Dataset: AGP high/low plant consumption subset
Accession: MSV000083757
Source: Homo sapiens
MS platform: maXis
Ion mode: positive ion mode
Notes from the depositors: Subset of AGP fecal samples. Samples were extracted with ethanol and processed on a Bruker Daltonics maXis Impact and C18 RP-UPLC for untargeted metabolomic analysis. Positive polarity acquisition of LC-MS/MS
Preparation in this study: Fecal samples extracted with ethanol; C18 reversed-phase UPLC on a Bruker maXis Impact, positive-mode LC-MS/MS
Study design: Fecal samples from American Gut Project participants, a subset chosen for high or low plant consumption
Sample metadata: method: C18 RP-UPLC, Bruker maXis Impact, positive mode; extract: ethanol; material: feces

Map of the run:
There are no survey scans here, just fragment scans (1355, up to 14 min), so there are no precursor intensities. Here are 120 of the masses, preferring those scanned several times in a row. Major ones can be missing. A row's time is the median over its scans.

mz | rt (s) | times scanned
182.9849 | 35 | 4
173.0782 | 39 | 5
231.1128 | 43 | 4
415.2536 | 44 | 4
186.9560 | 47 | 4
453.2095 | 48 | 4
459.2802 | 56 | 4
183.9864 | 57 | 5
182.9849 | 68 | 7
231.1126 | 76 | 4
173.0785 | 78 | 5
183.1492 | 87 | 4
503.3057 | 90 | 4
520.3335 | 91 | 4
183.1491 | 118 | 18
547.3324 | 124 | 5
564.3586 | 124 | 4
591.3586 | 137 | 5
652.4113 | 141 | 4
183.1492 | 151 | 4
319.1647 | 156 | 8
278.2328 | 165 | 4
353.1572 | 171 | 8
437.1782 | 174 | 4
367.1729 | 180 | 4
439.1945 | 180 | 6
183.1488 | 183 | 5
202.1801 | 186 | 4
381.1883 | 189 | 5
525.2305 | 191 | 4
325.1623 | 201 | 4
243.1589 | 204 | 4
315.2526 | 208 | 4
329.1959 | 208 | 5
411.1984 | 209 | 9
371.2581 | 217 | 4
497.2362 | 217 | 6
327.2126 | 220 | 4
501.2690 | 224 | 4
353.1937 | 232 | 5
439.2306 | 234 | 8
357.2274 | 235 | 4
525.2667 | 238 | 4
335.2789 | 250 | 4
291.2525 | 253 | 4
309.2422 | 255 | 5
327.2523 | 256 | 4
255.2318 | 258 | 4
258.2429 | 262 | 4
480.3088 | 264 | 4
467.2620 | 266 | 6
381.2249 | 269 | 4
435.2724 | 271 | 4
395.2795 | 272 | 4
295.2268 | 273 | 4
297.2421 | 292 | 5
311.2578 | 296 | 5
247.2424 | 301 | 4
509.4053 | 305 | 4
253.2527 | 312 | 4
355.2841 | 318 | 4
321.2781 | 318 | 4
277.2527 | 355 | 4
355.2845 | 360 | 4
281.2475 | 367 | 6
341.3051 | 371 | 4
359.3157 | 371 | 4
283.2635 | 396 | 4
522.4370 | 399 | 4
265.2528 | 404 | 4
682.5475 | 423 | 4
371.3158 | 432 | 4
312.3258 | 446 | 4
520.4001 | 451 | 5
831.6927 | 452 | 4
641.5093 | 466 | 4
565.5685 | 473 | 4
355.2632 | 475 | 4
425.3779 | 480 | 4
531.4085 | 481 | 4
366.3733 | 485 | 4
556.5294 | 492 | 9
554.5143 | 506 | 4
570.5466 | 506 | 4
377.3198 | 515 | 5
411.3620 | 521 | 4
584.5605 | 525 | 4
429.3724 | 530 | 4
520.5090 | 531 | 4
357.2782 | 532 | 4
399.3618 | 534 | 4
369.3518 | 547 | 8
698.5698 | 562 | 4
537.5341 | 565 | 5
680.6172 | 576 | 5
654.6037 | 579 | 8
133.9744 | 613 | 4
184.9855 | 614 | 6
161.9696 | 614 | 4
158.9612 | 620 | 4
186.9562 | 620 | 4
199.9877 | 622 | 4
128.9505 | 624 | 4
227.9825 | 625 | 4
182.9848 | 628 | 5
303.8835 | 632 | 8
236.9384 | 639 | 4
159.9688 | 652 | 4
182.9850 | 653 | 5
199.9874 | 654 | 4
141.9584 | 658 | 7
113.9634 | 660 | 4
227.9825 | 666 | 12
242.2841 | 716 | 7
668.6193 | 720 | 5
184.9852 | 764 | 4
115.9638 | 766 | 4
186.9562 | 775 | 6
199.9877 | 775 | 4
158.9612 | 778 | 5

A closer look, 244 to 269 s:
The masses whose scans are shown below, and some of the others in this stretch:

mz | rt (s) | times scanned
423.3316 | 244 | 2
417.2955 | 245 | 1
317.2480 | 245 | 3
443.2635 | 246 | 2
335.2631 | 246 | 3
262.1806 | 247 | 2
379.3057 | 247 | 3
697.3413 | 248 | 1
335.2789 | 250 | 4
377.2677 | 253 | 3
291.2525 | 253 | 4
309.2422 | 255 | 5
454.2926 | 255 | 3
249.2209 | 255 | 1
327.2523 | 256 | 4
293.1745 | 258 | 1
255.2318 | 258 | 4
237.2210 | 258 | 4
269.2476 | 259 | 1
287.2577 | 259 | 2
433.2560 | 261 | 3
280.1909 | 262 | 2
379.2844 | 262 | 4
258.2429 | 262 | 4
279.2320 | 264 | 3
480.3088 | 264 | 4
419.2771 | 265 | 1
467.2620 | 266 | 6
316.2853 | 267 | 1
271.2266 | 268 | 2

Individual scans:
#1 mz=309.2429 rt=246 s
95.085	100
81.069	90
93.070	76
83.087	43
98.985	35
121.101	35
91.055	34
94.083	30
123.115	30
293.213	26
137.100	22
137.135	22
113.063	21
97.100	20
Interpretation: Ion formula C19H33O3+; adduct and structure open.

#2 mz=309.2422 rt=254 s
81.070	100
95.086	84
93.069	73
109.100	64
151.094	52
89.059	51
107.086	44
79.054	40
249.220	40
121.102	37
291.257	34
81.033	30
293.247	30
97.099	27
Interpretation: Ion formula C19H33O3+; adduct and structure open. A better scan would help confirm this.

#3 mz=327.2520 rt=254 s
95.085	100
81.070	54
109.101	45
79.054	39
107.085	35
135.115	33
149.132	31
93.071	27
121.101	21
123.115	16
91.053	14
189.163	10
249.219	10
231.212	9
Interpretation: Ion C19H35O4+, likely [M+H]+ of C19H34O4; structure open.
Peak formulas, by exact mass: 79.054 = C6H7+; 81.070 = C6H9+; 93.071 = C7H9+; 95.085 = C7H11+; 107.085 = C8H11+; 109.101 = C8H13+; 121.101 = C9H13+; 149.132 = C11H17+

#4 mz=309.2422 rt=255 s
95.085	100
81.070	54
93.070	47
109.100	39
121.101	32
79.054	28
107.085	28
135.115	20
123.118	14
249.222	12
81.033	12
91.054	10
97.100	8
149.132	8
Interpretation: Comes out with scan 3, and the two masses fit one molecule, C19H34O4, as [M+H]+ there and [M+H-H2O]+ here. That would make the ion C19H33O3+.
Peak formulas, by exact mass: 79.054 = C6H7+; 81.033 = C5H5O+; 81.070 = C6H9+; 91.054 = C7H7+; 93.070 = C7H9+; 95.085 = C7H11+; 107.085 = C8H11+; 109.100 = C8H13+; 121.101 = C9H13+; 149.132 = C11H17+; 249.222 = C17H29O+

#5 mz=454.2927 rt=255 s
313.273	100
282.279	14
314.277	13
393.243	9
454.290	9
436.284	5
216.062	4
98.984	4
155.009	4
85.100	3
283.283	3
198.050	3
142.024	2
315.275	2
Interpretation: Lipid: LPE 16:0 (C21H44NO7P, [M+H]+). The spectrum gives chain length, not branching or attachment site.
Peak formulas, by exact mass: 216.062 = C5H15NO6P+; 282.279 = C18H36NO+; 313.273 = C19H37O3+; 454.290 = C21H45NO7P+ (precursor)

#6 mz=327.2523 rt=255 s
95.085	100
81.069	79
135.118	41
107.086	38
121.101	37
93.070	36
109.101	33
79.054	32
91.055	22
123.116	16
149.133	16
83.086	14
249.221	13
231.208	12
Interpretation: Ion C19H35O4+, likely [M+H]+ of C19H34O4; structure open. Class: Fatty Acyls.
Peak formulas, by exact mass: 79.054 = C6H7+; 81.069 = C6H9+; 83.086 = C6H11+; 91.055 = C7H7+; 93.070 = C7H9+; 95.085 = C7H11+; 107.086 = C8H11+; 109.101 = C8H13+; 121.101 = C9H13+; 123.116 = C9H15+; 149.133 = C11H17+; 249.221 = C17H29O+

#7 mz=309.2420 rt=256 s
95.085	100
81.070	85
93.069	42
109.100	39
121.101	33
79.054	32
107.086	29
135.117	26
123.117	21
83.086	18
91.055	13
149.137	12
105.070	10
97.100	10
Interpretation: Elutes with scan 3, and together they fit one molecule, C19H34O4, as [M+H]+ there and [M+H-H2O]+ here. A weak lead: MG 16:2, C19H34O4, [M+H-H2O]+.
Peak formulas, by exact mass: 79.054 = C6H7+; 81.070 = C6H9+; 83.086 = C6H11+; 91.055 = C7H7+; 95.085 = C7H11+; 97.100 = C7H13+; 105.070 = C8H9+; 107.086 = C8H11+; 109.100 = C8H13+; 121.101 = C9H13+; 123.117 = C9H15+; 135.117 = C10H15+

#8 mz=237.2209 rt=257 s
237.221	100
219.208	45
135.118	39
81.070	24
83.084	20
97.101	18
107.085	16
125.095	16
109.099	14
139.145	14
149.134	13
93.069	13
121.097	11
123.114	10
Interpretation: Ion formula C16H29O+; adduct and structure open.

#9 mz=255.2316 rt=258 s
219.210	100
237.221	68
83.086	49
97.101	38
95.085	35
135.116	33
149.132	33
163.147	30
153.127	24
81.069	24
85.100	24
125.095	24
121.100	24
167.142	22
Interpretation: Ion formula C16H31O2+; adduct and structure open.
Peak formulas, by exact mass: 81.069 = C6H9+; 83.086 = C6H11+; 85.100 = C6H13+; 95.085 = C7H11+; 97.101 = C7H13+; 121.100 = C9H13+; 125.095 = C8H13O+; 135.116 = C10H15+; 153.127 = C10H17O+; 167.142 = C11H19O+; 219.210 = C16H27+; 237.221 = C16H29O+

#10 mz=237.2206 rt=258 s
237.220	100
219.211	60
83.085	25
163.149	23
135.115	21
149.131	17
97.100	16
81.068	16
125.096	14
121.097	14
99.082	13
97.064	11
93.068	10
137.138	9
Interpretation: Ion formula C16H29O+; adduct and structure open.
Peak formulas, by exact mass: 83.085 = C6H11+; 97.064 = C6H9O+; 125.096 = C8H13O+; 163.149 = C12H19+; 219.211 = C16H27+; 237.220 = C16H29O+ (precursor)
Candidates for C16H28O [M+H]+, with the chance of each: Ambroxide, CC1(C)CCCC2(C)C1CCC1(C)OCCC12: 23%; something else: 77%

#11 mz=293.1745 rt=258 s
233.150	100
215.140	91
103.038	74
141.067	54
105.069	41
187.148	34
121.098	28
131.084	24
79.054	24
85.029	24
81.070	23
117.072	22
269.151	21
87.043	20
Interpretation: Ion C17H25O4+, likely [M+H]+ of C17H24O4; structure open. Some main peaks are unassigned, so the spectrum may be mixed.

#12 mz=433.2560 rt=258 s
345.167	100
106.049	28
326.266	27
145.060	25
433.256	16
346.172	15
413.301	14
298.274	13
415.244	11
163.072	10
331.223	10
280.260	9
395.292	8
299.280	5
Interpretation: Precursor loses H2O to 415.244. Fragments with one fitting formula: 145.060 C5H9N2O3+, 106.049 C3H8NO3+. No confident formula. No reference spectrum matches.

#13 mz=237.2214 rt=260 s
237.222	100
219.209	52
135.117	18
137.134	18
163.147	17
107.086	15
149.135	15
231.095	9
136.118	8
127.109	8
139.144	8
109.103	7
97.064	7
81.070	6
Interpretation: Precursor loses H2O to 219.209. Fragments with one fitting formula: 163.147 C12H19+, 135.117 C10H15+, 107.086 C8H11+, 81.070 C6H9+. No confident formula. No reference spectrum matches.

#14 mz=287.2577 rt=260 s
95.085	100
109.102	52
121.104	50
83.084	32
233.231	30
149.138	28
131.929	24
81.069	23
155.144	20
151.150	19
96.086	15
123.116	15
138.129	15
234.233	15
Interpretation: Ion formula C17H35O3+; adduct and structure open. Some main peaks are unassigned, so the spectrum may be mixed.

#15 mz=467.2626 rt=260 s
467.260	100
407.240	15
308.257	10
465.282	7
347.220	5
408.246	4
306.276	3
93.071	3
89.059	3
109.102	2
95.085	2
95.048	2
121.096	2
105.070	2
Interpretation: Ion formula probably C23H40NaO8+. A better scan would help confirm this.

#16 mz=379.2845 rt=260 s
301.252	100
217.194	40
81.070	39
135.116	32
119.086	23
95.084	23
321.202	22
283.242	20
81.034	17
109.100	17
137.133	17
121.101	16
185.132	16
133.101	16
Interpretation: Ion C23H39O4+, likely [M+H]+ of C23H38O4; structure open.
Peak formulas, by exact mass: 81.034 = C5H5O+; 81.070 = C6H9+; 95.084 = C7H11+; 109.100 = C8H13+; 121.101 = C9H13+; 133.101 = C10H13+; 135.116 = C10H15+; 137.133 = C10H17+; 185.132 = C14H17+; 217.194 = C16H25+; 283.242 = C21H31+; 301.252 = C21H33O+
Candidates for C23H38O4 [M+H]+, with the chance of each: Persenone A, CCCCCC=CCC=CCCCCCC=CC(=O)CC(O)COC(C)=O: 10%; something else: 90%

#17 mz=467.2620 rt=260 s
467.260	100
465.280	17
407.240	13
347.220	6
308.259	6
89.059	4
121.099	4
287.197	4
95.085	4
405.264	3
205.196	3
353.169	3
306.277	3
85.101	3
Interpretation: Ion formula probably C23H40NaO8+. A better scan would help confirm this.

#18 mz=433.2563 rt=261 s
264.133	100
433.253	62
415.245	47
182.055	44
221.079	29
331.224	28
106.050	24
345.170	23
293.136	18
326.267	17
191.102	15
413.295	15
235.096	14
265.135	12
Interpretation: Precursor loses H2O to 415.245. Fragments with one fitting formula: 106.050 C3H8NO3+. No confident formula. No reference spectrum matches.

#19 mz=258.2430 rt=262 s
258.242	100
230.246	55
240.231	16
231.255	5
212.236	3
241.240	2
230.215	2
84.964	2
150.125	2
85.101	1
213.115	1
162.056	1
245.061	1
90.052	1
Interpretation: Ion C15H32NO2+, likely [M+H]+ of C15H31NO2; structure open.

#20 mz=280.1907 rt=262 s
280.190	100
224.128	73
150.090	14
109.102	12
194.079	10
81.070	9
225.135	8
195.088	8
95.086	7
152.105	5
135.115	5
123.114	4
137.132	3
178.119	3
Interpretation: Ion C16H26NO3+, likely [M+H]+ of C16H25NO3; structure open.
Peak formulas, by exact mass: 81.070 = C6H9+; 95.086 = C7H11+; 137.132 = C10H17+; 195.088 = C10H13NO3+•; 224.128 = C12H18NO3+; 225.135 = C12H19NO3+•; 280.190 = C16H26NO3+ (precursor)

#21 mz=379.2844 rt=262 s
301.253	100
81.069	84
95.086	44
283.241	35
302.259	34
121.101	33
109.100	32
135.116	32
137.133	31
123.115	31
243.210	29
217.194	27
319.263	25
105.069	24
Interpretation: Ion C23H39O4+, likely [M+H]+ of C23H38O4; structure open.
Peak formulas, by exact mass: 81.069 = C6H9+; 95.086 = C7H11+; 105.069 = C8H9+; 109.100 = C8H13+; 121.101 = C9H13+; 135.116 = C10H15+; 137.133 = C10H17+; 217.194 = C16H25+; 243.210 = C18H27+; 283.241 = C21H31+; 301.253 = C21H33O+; 319.263 = C21H35O2+
Candidates for C23H38O4 [M+H]+, with the chance of each: Persenone A, CCCCCC=CCC=CCCCCCC=CC(=O)CC(O)COC(C)=O: 21%; C=C1CCC2C(C)(C)CCCC2(C)C1CCC(C)=CC(=O)OC(CO)CO: 3%; something else: 76%

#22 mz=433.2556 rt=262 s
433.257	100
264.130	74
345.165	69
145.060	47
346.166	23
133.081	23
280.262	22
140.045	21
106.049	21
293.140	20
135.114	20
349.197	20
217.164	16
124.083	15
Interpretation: Fragments with one fitting formula: 145.060 C5H9N2O3+, 140.045 C5H6N3O2+, 106.049 C3H8NO3+. No confident formula. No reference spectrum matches.

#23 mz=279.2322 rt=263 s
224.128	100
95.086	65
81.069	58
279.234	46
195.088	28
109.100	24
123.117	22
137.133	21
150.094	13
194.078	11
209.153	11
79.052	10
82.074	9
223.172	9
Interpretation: Ion formula C18H31O2+; adduct and structure open.
Peak formulas, by exact mass: 81.069 = C6H9+; 95.086 = C7H11+; 109.100 = C8H13+; 123.117 = C9H15+; 137.133 = C10H17+; 209.153 = C13H21O2+; 279.234 = C18H31O2+ (precursor)

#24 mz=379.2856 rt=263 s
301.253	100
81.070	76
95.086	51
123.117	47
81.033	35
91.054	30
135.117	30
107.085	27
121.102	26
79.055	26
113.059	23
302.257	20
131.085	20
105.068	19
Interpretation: Ion C23H39O4+, likely [M+H]+ of C23H38O4; structure open.
Peak formulas, by exact mass: 81.033 = C5H5O+; 81.070 = C6H9+; 91.054 = C7H7+; 95.086 = C7H11+; 107.085 = C8H11+; 113.059 = C6H9O2+; 121.102 = C9H13+; 123.117 = C9H15+; 131.085 = C10H11+; 135.117 = C10H15+; 301.253 = C21H33O+
Candidates for C23H38O4 [M+H]+, with the chance of each: Persenone A, CCCCCC=CCC=CCCCCCC=CC(=O)CC(O)COC(C)=O: 17%; something else: 83%

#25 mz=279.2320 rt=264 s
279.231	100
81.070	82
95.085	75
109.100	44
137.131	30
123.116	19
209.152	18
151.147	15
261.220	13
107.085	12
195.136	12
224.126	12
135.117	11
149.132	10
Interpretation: Probably FA 18:3, C18H30O2, as [M+H]+.
Peak formulas, by exact mass: 81.070 = C6H9+; 95.085 = C7H11+; 107.085 = C8H11+; 109.100 = C8H13+; 123.116 = C9H15+; 135.117 = C10H15+; 137.131 = C10H17+; 149.132 = C11H17+; 151.147 = C11H19+; 261.220 = C18H29O+; 279.231 = C18H31O2+ (precursor)

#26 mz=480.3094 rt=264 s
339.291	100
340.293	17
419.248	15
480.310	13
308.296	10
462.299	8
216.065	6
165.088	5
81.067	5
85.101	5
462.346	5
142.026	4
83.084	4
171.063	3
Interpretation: Level 3: LPE 18:1 | C23H46NO7P | [M+H]+. The chain is known only by its carbons and double bonds.
Peak formulas, by exact mass: 85.101 = C6H13+; 142.026 = C2H9NO4P+; 480.310 = C23H47NO7P+ (precursor)

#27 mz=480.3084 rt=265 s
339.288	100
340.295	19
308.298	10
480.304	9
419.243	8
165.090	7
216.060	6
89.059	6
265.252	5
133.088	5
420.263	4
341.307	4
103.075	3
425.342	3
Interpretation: LPE 18:1, C23H46NO7P, [M+H]+; lysophosphatidylethanolamine by its class-specific fragments. Double-bond position and branching are not determined.
Peak formulas, by exact mass: 89.059 = C4H9O2+; 165.090 = C10H13O2+; 265.252 = C18H33O+; 339.288 = C21H39O3+; 480.304 = C23H47NO7P+ (precursor)

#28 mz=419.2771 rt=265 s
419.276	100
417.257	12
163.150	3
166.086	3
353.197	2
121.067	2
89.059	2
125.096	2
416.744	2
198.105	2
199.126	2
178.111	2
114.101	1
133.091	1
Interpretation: No confident formula. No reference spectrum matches.

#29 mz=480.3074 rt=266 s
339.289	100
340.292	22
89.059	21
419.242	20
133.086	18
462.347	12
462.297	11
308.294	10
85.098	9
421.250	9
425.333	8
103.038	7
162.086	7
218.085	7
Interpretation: Level 3: LPE 18:1 | C23H46NO7P | [M+H]+.
Peak formulas, by exact mass: 89.059 = C4H9O2+; 103.038 = C4H7O3+; 133.086 = C6H13O3+; 308.294 = C20H38NO+; 339.289 = C21H39O3+; 462.297 = C23H45NO6P+

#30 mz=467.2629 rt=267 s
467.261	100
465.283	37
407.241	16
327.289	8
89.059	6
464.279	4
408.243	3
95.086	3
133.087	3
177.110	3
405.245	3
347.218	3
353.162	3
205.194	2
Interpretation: Ion formula probably C23H40NaO8+. A better scan would help confirm this.

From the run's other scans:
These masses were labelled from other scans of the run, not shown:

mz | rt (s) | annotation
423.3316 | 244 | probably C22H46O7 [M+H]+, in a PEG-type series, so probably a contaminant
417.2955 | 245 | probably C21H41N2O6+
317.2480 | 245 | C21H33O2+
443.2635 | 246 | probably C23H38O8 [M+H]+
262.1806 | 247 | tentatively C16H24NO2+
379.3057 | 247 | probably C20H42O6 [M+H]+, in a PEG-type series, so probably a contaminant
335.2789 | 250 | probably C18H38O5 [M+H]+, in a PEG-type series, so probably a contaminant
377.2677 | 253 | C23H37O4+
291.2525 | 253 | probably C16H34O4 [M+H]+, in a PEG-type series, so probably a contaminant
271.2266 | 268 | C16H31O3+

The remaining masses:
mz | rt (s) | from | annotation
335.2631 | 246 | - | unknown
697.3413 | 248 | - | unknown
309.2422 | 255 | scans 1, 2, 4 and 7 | tentatively MG 16:2, C19H34O4 [M+H-H2O]+
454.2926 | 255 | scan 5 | LPE 16:0, C21H44NO7P [M+H]+
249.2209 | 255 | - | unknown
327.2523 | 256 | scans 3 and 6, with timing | probably [M+H]+ of the molecule that gives 309.2422 (tentatively MG 16:2)
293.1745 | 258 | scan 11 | probably C17H24O4 [M+H]+ (the spectrum may be mixed)
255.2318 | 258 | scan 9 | C16H31O2+
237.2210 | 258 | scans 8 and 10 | probably C16H29O+
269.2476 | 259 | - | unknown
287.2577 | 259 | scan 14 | probably C17H35O3+ (the spectrum may be mixed)
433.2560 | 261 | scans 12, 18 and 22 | unknown
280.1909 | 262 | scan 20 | probably C16H25NO3 [M+H]+
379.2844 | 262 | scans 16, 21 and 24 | probably C23H38O4 [M+H]+
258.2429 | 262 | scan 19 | probably C15H31NO2 [M+H]+
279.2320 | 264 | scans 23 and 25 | likely FA 18:3, C18H30O2 [M+H]+
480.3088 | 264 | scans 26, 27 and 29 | LPE 18:1, C23H46NO7P [M+H]+
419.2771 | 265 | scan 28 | unknown
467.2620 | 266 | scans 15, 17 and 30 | tentatively C23H40NaO8+
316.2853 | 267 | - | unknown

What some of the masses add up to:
- At 255 s, 2 masses probably come from one molecule, tentatively MG 16:2 (C19H34O4): 309.2422 [M+H-H2O]+ and 327.2523 [M+H]+.